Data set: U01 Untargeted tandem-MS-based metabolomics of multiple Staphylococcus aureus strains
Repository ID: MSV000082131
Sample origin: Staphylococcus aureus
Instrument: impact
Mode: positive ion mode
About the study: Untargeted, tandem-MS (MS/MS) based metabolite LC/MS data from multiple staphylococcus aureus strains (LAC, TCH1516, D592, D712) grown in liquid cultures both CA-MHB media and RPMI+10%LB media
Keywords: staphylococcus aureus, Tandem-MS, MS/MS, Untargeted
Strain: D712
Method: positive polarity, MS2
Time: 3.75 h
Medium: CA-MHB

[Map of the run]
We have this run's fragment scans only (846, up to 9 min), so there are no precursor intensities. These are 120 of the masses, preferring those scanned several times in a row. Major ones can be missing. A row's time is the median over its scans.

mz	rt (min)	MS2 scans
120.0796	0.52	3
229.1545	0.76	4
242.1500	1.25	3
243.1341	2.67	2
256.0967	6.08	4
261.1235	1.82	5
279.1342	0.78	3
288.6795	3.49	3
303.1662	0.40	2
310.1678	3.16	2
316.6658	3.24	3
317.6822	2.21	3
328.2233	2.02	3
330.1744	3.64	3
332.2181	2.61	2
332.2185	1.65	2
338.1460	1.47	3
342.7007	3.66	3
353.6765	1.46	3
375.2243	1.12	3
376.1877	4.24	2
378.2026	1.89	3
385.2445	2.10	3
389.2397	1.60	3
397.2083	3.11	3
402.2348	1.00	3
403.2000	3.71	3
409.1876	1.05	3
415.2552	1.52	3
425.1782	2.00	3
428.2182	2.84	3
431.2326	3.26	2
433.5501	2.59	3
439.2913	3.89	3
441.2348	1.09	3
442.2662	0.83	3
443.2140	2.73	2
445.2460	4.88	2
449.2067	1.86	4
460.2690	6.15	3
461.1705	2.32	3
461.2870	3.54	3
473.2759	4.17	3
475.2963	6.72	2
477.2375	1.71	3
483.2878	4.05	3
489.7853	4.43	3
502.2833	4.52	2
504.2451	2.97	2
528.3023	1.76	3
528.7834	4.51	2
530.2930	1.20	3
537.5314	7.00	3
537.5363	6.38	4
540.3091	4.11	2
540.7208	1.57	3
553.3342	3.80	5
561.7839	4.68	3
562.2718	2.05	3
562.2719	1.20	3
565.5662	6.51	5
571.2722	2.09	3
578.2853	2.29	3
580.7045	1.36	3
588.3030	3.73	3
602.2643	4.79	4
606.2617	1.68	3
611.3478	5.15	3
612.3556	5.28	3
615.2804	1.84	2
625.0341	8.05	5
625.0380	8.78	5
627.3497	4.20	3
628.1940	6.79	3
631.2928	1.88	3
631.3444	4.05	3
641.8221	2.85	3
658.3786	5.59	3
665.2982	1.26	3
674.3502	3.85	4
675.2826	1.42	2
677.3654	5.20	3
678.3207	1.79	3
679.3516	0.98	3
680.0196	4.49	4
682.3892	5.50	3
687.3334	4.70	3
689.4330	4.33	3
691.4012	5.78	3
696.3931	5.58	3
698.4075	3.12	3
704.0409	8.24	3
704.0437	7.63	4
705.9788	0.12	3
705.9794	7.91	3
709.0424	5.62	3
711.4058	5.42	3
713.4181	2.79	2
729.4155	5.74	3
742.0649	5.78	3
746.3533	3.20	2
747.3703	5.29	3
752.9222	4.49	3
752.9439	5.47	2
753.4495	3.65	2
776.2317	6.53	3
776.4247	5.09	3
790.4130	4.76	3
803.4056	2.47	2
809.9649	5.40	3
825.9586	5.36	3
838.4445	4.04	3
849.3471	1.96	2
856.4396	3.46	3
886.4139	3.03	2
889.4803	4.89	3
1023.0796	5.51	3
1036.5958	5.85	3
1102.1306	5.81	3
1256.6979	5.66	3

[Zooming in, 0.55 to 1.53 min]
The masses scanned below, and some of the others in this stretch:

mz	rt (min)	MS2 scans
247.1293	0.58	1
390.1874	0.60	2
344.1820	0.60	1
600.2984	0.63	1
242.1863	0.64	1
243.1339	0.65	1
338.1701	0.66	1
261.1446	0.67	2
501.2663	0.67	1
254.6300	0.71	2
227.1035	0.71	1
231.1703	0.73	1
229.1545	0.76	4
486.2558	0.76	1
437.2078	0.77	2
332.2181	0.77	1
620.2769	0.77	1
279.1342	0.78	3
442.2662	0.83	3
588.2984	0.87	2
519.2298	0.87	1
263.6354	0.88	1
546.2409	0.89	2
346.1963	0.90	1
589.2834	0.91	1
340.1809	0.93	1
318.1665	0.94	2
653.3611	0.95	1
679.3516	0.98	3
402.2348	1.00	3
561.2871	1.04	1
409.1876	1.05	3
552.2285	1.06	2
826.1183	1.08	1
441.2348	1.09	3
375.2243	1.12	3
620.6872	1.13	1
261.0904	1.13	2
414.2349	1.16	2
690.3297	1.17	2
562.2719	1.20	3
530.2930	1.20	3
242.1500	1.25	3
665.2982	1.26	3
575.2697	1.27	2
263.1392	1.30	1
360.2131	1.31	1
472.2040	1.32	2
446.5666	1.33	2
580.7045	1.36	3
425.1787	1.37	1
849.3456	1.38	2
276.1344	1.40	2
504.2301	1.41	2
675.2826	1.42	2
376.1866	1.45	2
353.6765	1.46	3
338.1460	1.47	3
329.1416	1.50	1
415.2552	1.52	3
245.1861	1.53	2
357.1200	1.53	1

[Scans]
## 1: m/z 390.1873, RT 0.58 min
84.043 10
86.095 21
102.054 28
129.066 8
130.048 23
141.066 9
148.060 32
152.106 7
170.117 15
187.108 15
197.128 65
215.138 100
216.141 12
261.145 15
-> Tentatively Glu-Leu-Glu, CC(C)CC(NC(=O)C(N)CCC(=O)O)C(=O)NC(CCC(=O)O)C(=O)O or a related isomer (C16H27N3O8, [M+H]+). Class: Polypeptides.
Fragment ions:
m/z 84.043 C4H6NO+
m/z 86.095 C5H12N+
m/z 102.054 C4H8NO2+
m/z 129.066 C5H9N2O2+
m/z 130.048 C5H8NO3+
m/z 141.066 C6H9N2O2+
m/z 148.060 C5H10NO4+
m/z 152.106 C9H14NO+
m/z 170.117 C9H16NO2+
m/z 187.108 C8H15N2O3+
m/z 197.128 C10H17N2O2+ loss of C6H11NO6
m/z 215.138 C10H19N2O3+ loss of C6H9NO5
m/z 261.145 C11H21N2O5+ loss of C5H7NO3

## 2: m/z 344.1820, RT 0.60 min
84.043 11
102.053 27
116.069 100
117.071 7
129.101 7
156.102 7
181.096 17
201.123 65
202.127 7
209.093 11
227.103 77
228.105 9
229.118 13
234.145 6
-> Tentatively Glu-Val-Pro, CC(C)C(NC(=O)C(N)CCC(=O)O)C(=O)N1CCCC1C(=O)O or a related isomer (C15H25N3O6, [M+H]+).
Fragment ions:
m/z 84.043 C4H6NO+
m/z 102.053 C4H8NO2+
m/z 116.069 C5H10NO2+
m/z 129.101 C6H13N2O+
m/z 156.102 C8H14NO2+ loss of C7H12N2O4
m/z 181.096 C9H13N2O2+ loss of C6H13NO4
m/z 201.123 C9H17N2O3+ loss of C6H9NO3
m/z 209.093 C10H13N2O3+ loss of C5H13NO3
m/z 227.103 C10H15N2O4+ loss of C5H11NO2
m/z 229.118 C10H17N2O4+ loss of C5H9NO2
m/z 234.145 C9H20N3O4+ loss of C6H6O2

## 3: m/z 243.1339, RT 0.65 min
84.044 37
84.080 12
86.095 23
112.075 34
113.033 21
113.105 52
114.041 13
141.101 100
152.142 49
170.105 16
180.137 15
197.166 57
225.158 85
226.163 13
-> Likely formula C11H18N2O4 ([M+H]+, ion C11H19N2O4+).
Fragment ions:
m/z 84.044 C4H6NO+ loss of C7H13NO3
m/z 84.080 C5H10N+ loss of C6H9NO4
m/z 86.095 C5H12N+ loss of C6H7NO4
m/z 112.075 C6H10NO+ loss of C5H9NO3
m/z 113.033 C4H5N2O2+ loss of C7H14O2
m/z 141.101 C7H13N2O+ loss of C4H6O3
m/z 152.142 C10H18N+ loss of CHNO4

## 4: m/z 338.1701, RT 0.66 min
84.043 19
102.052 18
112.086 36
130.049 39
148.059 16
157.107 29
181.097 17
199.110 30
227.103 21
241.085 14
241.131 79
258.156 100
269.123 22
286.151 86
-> Candidate ion formulas, none certain: C16H24N3O5+, score 0.18. Small ions: 130.049 C5H8NO3+.

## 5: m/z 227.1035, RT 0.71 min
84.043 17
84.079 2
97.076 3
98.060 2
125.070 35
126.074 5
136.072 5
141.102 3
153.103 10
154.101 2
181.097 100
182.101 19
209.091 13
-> Tentatively Cyclo(Pro-Glu), O=C(O)CCC1NC(=O)C2CCCN2C1=O or a related isomer (C10H14N2O4, [M+H]+). Class: Carboxylic acids and derivatives.
Fragment ions:
m/z 84.043 C4H6NO+ loss of C6H9NO3
m/z 125.070 C6H9N2O+ loss of C4H6O3
m/z 181.097 C9H13N2O2+ loss of CH2O2
m/z 209.091 C10H13N2O3+ loss of H2O

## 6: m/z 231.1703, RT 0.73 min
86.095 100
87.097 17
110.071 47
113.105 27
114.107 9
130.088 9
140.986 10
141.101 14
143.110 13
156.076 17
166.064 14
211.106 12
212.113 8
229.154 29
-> Ion formula probably C11H23N2O3+.
Fragment ions:
m/z 86.095 C5H12N+ loss of C6H11NO3
m/z 141.101 C7H13N2O+ loss of C4H10O2

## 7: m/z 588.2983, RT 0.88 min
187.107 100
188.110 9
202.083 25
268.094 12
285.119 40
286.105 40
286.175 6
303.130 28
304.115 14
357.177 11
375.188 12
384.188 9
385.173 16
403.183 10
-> Likely formula C24H41N7O10 ([M+H]+, ion C24H42N7O10+).
Fragment ions:
m/z 187.107 C8H15N2O3+

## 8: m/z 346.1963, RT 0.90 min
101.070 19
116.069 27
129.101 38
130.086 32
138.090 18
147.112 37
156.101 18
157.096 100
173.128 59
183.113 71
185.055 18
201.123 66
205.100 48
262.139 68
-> Likely formula C15H27N3O6 ([M+H]+, ion C15H28N3O6+). A better scan would help confirm this.
Fragment ions:
m/z 101.070 C4H9N2O+
m/z 116.069 C5H10NO2+
m/z 129.101 C6H13N2O+
m/z 130.086 C6H12NO2+
m/z 138.090 C8H12NO+
m/z 147.112 C6H15N2O2+ loss of C9H13NO4
m/z 156.101 C8H14NO2+ loss of C7H14N2O4
m/z 157.096 C7H13N2O2+ loss of C8H15NO4
m/z 173.128 C8H17N2O2+ loss of C7H11NO4
m/z 183.113 C9H15N2O2+ loss of C6H13NO4
m/z 185.055 C7H9N2O4+ loss of C8H19NO2
m/z 201.123 C9H17N2O3+ loss of C6H11NO3
m/z 262.139 C10H20N3O5+ loss of C5H8O
Chance of each structure for C15H27N3O6 [M+H]+:
Glu-Val-Val, CC(C)C(NC(=O)C(NC(=O)C(N)CCC(=O)O)C(C)C)C(=O)O 34%
not listed 66%

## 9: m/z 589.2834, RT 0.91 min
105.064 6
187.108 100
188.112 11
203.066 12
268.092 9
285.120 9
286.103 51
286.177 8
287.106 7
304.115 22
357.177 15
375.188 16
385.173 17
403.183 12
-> Ion formula probably C24H41N6O11+.
Fragment ions:
m/z 187.108 C8H15N2O3+
m/z 268.092 C11H14N3O5+
m/z 286.103 C11H16N3O6+

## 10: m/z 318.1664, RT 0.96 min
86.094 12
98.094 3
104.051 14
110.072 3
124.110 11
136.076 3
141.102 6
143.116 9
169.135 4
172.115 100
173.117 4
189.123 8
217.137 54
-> Composition C13H24N3O6+; not identified further. A better scan would help confirm this. Much of the strong signal is not assigned to this ion.

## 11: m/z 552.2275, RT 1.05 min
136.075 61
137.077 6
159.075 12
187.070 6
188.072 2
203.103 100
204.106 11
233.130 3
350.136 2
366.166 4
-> Tentatively CC(NC(=O)C(N)CC(=O)O)C(=O)NC(Cc1ccc(O)cc1)C(=O)N1CCCC1C(=O)NC(CO)C(=O)O or a related isomer (C24H33N5O10, [M+H]+).
Fragment ions:
m/z 136.075 C8H10NO+
m/z 159.075 C6H11N2O3+
m/z 187.070 C7H11N2O4+
m/z 203.103 C8H15N2O4+

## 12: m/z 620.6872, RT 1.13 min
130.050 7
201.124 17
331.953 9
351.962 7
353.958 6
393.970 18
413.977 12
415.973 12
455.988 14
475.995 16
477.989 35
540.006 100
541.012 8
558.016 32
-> Small ions: 130.050 C5H8NO3+.

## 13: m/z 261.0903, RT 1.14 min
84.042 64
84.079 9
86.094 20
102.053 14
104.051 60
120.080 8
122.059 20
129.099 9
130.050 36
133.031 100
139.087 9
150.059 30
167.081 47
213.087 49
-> Likely formula C10H16N2O4S ([M+H]+, ion C10H17N2O4S+).
Fragment ions:
m/z 102.053 C4H8NO2+ loss of C6H9NO2S
m/z 120.080 C8H10N+ loss of C2H7NO4S
m/z 122.059 C7H8NO+ loss of C3H9NO3S
m/z 130.050 C5H8NO3+ loss of C5H9NOS
m/z 133.031 C5H9O2S+ loss of C5H8N2O2
m/z 139.087 C7H11N2O+ loss of C3H6O3S
m/z 150.059 C5H12NO2S+ loss of C5H5NO2
m/z 167.081 C8H11N2O2+ loss of C2H6O2S
m/z 213.087 C9H13N2O4+ loss of CH4S
Chance of each structure for C10H16N2O4S [M+H]+:
PyroGlu-Met, CSCCC(NC(=O)C1CCC(=O)N1)C(=O)O 37%
not listed 63%

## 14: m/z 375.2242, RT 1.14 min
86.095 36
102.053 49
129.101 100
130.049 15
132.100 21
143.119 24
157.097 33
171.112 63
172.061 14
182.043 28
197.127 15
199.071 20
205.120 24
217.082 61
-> Likely formula C16H30N4O6 ([M+H]+, ion C16H31N4O6+).
Fragment ions:
m/z 86.095 C5H12N+
m/z 129.101 C6H13N2O+
m/z 130.049 C5H8NO3+
m/z 143.119 C7H15N2O+
m/z 157.097 C7H13N2O2+
m/z 171.112 C8H15N2O2+
m/z 172.061 C7H10NO4+
m/z 182.043 C8H8NO4+
m/z 197.127 C10H17N2O2+ loss of C6H14N2O4
m/z 199.071 C8H11N2O4+ loss of C8H20N2O2
m/z 217.082 C8H13N2O5+ loss of C8H18N2O

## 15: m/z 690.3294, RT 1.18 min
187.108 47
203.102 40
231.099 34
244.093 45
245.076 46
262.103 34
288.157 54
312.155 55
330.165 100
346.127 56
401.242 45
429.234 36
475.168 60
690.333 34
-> Likely formula C28H47N7O13 ([M+H]+, ion C28H48N7O13+).
Fragment ions:
m/z 187.108 C8H15N2O3+
m/z 401.242 C23H33N2O4+
m/z 475.168 C18H27N4O11+
m/z 690.333 precursor

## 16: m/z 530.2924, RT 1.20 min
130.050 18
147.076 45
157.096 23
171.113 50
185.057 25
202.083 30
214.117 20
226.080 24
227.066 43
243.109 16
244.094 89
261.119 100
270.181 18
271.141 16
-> Tentatively CCC(C)C(N)C(=O)NCC(=O)NC(C(=O)NC(CC(N)=O)C(=O)NC(CCC(N)=O)C(=O)O)C(C)C or a related isomer (C22H39N7O8, [M+H]+).
Fragment ions:
m/z 130.050 C5H8NO3+
m/z 147.076 C5H11N2O3+
m/z 157.096 C7H13N2O2+
m/z 171.113 C8H15N2O2+
m/z 185.057 C8H5N6+
m/z 214.117 C9H16N3O3+
m/z 261.119 C9H17N4O5+
m/z 270.181 C13H24N3O3+
Chance of each structure for C22H39N7O8 [M+H]+:
CCC(C)C(N)C(=O)NCC(=O)NC(C(=O)NC(CC(N)=O)C(=O)NC(CCC(N)=O)C(=O)O)C(C)C 14%
CC(C)CC(N)C(=O)NCC(=O)NC(C(=O)NC(CC(N)=O)C(=O)NC(CCC(N)=O)C(=O)O)C(C)C (in silico) 3%
not listed 83%

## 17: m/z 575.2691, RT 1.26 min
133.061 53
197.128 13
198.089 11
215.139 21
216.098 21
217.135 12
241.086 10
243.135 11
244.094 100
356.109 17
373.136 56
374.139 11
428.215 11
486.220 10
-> Ion formula probably C23H39N6O11+. The call may need more than this one scan.
Fragment ions:
m/z 133.061 C4H9N2O3+
m/z 197.128 C10H17N2O2+
m/z 215.139 C10H19N2O3+
m/z 216.098 C8H14N3O4+
m/z 241.086 C15H13O3+
m/z 356.109 C14H18N3O8+
m/z 373.136 C14H21N4O8+

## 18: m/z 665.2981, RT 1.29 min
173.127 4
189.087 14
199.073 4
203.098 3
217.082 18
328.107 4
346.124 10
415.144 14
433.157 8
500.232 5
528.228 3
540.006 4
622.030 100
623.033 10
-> Likely formula C26H44N6O14 ([M+H]+, ion C26H45N6O14+). Much of the strong signal is not assigned to this ion.

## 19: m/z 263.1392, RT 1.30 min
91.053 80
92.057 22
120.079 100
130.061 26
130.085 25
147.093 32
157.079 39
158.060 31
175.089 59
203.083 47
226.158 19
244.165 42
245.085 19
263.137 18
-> Ion formula probably C14H19N2O3+.
Fragment ions:
m/z 91.053 C7H7+ loss of C7H12N2O3
m/z 130.085 C6H12NO2+ loss of C8H7NO
m/z 158.060 C10H8NO+ loss of C4H11NO2
m/z 263.137 precursor

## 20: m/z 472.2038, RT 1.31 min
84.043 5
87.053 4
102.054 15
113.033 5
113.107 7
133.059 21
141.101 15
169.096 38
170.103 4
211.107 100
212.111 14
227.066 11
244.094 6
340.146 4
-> Ion formula probably C19H30N5O9+.
Fragment ions:
m/z 102.054 C4H8NO2+
m/z 113.107 C6H13N2+
m/z 141.101 C7H13N2O+
m/z 169.096 C8H13N2O2+
m/z 211.107 C10H15N2O3+
m/z 227.066 C9H11N2O5+

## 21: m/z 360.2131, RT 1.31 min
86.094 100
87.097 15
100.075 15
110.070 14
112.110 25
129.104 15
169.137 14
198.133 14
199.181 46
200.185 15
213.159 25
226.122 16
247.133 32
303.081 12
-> Composition C16H30N3O6+; not identified further. A better scan would help confirm this.

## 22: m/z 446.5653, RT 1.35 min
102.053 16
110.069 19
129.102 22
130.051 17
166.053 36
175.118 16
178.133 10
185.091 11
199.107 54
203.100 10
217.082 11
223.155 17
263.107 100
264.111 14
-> Small ions: 102.053 C4H8NO2+.

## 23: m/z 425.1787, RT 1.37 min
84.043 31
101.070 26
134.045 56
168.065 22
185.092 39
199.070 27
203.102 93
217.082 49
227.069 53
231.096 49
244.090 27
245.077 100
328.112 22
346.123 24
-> Small ions: 101.070 C4H9N2O+.

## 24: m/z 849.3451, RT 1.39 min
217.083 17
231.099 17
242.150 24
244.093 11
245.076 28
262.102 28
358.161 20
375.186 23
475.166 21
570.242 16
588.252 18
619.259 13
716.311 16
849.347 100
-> Ion formula probably C33H53N8O18+.

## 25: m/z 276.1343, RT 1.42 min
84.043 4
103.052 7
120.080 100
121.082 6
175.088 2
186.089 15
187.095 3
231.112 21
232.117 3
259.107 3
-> Tentatively Cyclo(S-Phe-S-Gln), NC(=O)CCC1NC(=O)C(Cc2ccccc2)NC1=O or a related isomer (C14H17N3O3, [M+H]+). Class: Carboxylic acids and derivatives.
Fragment ions:
m/z 84.043 C4H6NO+ loss of C10H12N2O2
m/z 120.080 C8H10N+ loss of C6H8N2O3
m/z 186.089 C12H12NO+ loss of C2H6N2O2
m/z 231.112 C13H15N2O2+ loss of CH3NO

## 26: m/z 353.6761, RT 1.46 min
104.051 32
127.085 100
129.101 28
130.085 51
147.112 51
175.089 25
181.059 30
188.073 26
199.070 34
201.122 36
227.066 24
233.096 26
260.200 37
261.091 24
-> Unassigned.

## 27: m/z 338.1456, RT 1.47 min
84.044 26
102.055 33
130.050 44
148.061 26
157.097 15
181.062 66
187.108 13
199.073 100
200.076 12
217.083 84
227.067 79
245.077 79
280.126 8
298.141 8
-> Small ions: 130.050 C5H8NO3+, 102.055 C4H8NO2+, 84.044 C4H6NO+.

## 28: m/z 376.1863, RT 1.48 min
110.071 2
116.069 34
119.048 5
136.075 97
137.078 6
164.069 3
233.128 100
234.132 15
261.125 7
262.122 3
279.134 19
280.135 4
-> Tentatively Pro-Tyr-Pro, O=C(NC(Cc1ccc(O)cc1)C(=O)N1CCCC1C(=O)O)C1CCCN1 or a related isomer (C19H25N3O5, [M+H]+).
Fragment ions:
m/z 116.069 C5H10NO2+
m/z 119.048 C8H7O+
m/z 136.075 C8H10NO+
m/z 233.128 C13H17N2O2+ loss of C6H9NO3
m/z 279.134 C14H19N2O4+ loss of C5H7NO

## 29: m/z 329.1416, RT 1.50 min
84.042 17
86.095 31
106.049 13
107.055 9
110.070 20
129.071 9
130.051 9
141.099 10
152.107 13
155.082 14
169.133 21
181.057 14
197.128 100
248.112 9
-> Small ions: 129.071 C10H9+, 106.049 C3H8NO3+.

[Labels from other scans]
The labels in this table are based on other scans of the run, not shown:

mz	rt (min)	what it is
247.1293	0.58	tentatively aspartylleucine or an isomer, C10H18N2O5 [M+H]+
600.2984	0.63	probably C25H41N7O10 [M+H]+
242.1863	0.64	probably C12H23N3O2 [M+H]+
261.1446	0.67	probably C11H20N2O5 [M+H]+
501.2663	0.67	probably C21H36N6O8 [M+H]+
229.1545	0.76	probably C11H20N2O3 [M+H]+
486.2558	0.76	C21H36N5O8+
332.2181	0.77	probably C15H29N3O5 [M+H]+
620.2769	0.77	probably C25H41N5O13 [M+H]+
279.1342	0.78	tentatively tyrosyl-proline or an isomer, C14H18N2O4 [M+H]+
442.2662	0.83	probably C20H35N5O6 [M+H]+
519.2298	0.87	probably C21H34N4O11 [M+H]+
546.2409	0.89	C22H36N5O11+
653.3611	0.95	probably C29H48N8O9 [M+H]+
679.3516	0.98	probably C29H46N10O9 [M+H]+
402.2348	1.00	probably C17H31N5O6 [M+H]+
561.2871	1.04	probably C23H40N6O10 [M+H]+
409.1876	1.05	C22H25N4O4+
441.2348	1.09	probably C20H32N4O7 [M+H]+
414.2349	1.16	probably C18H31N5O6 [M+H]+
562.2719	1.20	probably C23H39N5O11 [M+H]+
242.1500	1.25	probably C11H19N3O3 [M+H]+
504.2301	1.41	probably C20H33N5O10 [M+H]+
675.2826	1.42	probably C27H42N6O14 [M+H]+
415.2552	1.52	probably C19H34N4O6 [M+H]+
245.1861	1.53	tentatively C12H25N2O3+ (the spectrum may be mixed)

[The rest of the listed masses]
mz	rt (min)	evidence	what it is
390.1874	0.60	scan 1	tentatively Glu-Leu-Glu or an isomer, C16H27N3O8 [M+H]+
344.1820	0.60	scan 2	tentatively Glu-Val-Pro or an isomer, C15H25N3O6 [M+H]+
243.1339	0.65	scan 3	probably C11H18N2O4 [M+H]+
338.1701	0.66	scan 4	unknown
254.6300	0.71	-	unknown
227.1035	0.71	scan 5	tentatively Cyclo(Pro-Glu) or an isomer, C10H14N2O4 [M+H]+
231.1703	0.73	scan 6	tentatively C11H23N2O3+
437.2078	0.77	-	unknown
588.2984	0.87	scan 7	probably C24H41N7O10 [M+H]+
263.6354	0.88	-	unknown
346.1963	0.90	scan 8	probably C15H27N3O6 [M+H]+
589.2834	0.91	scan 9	tentatively C24H41N6O11+
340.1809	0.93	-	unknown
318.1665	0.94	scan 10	probably C13H24N3O6+ (the spectrum may be mixed)
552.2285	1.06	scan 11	tentatively CC(NC(=O)C(N)CC(=O)O)C(=O)NC(Cc1ccc(O)cc1)C(=O)N1CCCC1C(=O)NC(CO)C(=O)O or an isomer, C24H33N5O10 [M+H]+
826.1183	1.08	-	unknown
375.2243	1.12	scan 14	probably C16H30N4O6 [M+H]+
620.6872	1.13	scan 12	unknown
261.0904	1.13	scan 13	probably C10H16N2O4S [M+H]+
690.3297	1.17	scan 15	probably C28H47N7O13 [M+H]+
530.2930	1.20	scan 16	tentatively CCC(C)C(N)C(=O)NCC(=O)NC(C(=O)NC(CC(N)=O)C(=O)NC(CCC(N)=O)C(=O)O)C(C)C or an isomer, C22H39N7O8 [M+H]+
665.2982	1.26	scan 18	probably C26H44N6O14 [M+H]+ (the spectrum may be mixed)
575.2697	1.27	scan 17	tentatively C23H39N6O11+
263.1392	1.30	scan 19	tentatively C14H19N2O3+
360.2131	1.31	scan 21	probably C16H30N3O6+
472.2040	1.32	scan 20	tentatively C19H30N5O9+
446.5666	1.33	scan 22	unknown
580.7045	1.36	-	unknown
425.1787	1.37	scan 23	unknown
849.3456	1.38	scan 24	tentatively C33H53N8O18+
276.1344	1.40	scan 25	tentatively Cyclo(S-Phe-S-Gln) or an isomer, C14H17N3O3 [M+H]+
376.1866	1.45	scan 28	tentatively Pro-Tyr-Pro or an isomer, C19H25N3O5 [M+H]+
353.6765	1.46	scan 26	unknown
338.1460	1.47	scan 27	unknown
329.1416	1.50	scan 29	unknown
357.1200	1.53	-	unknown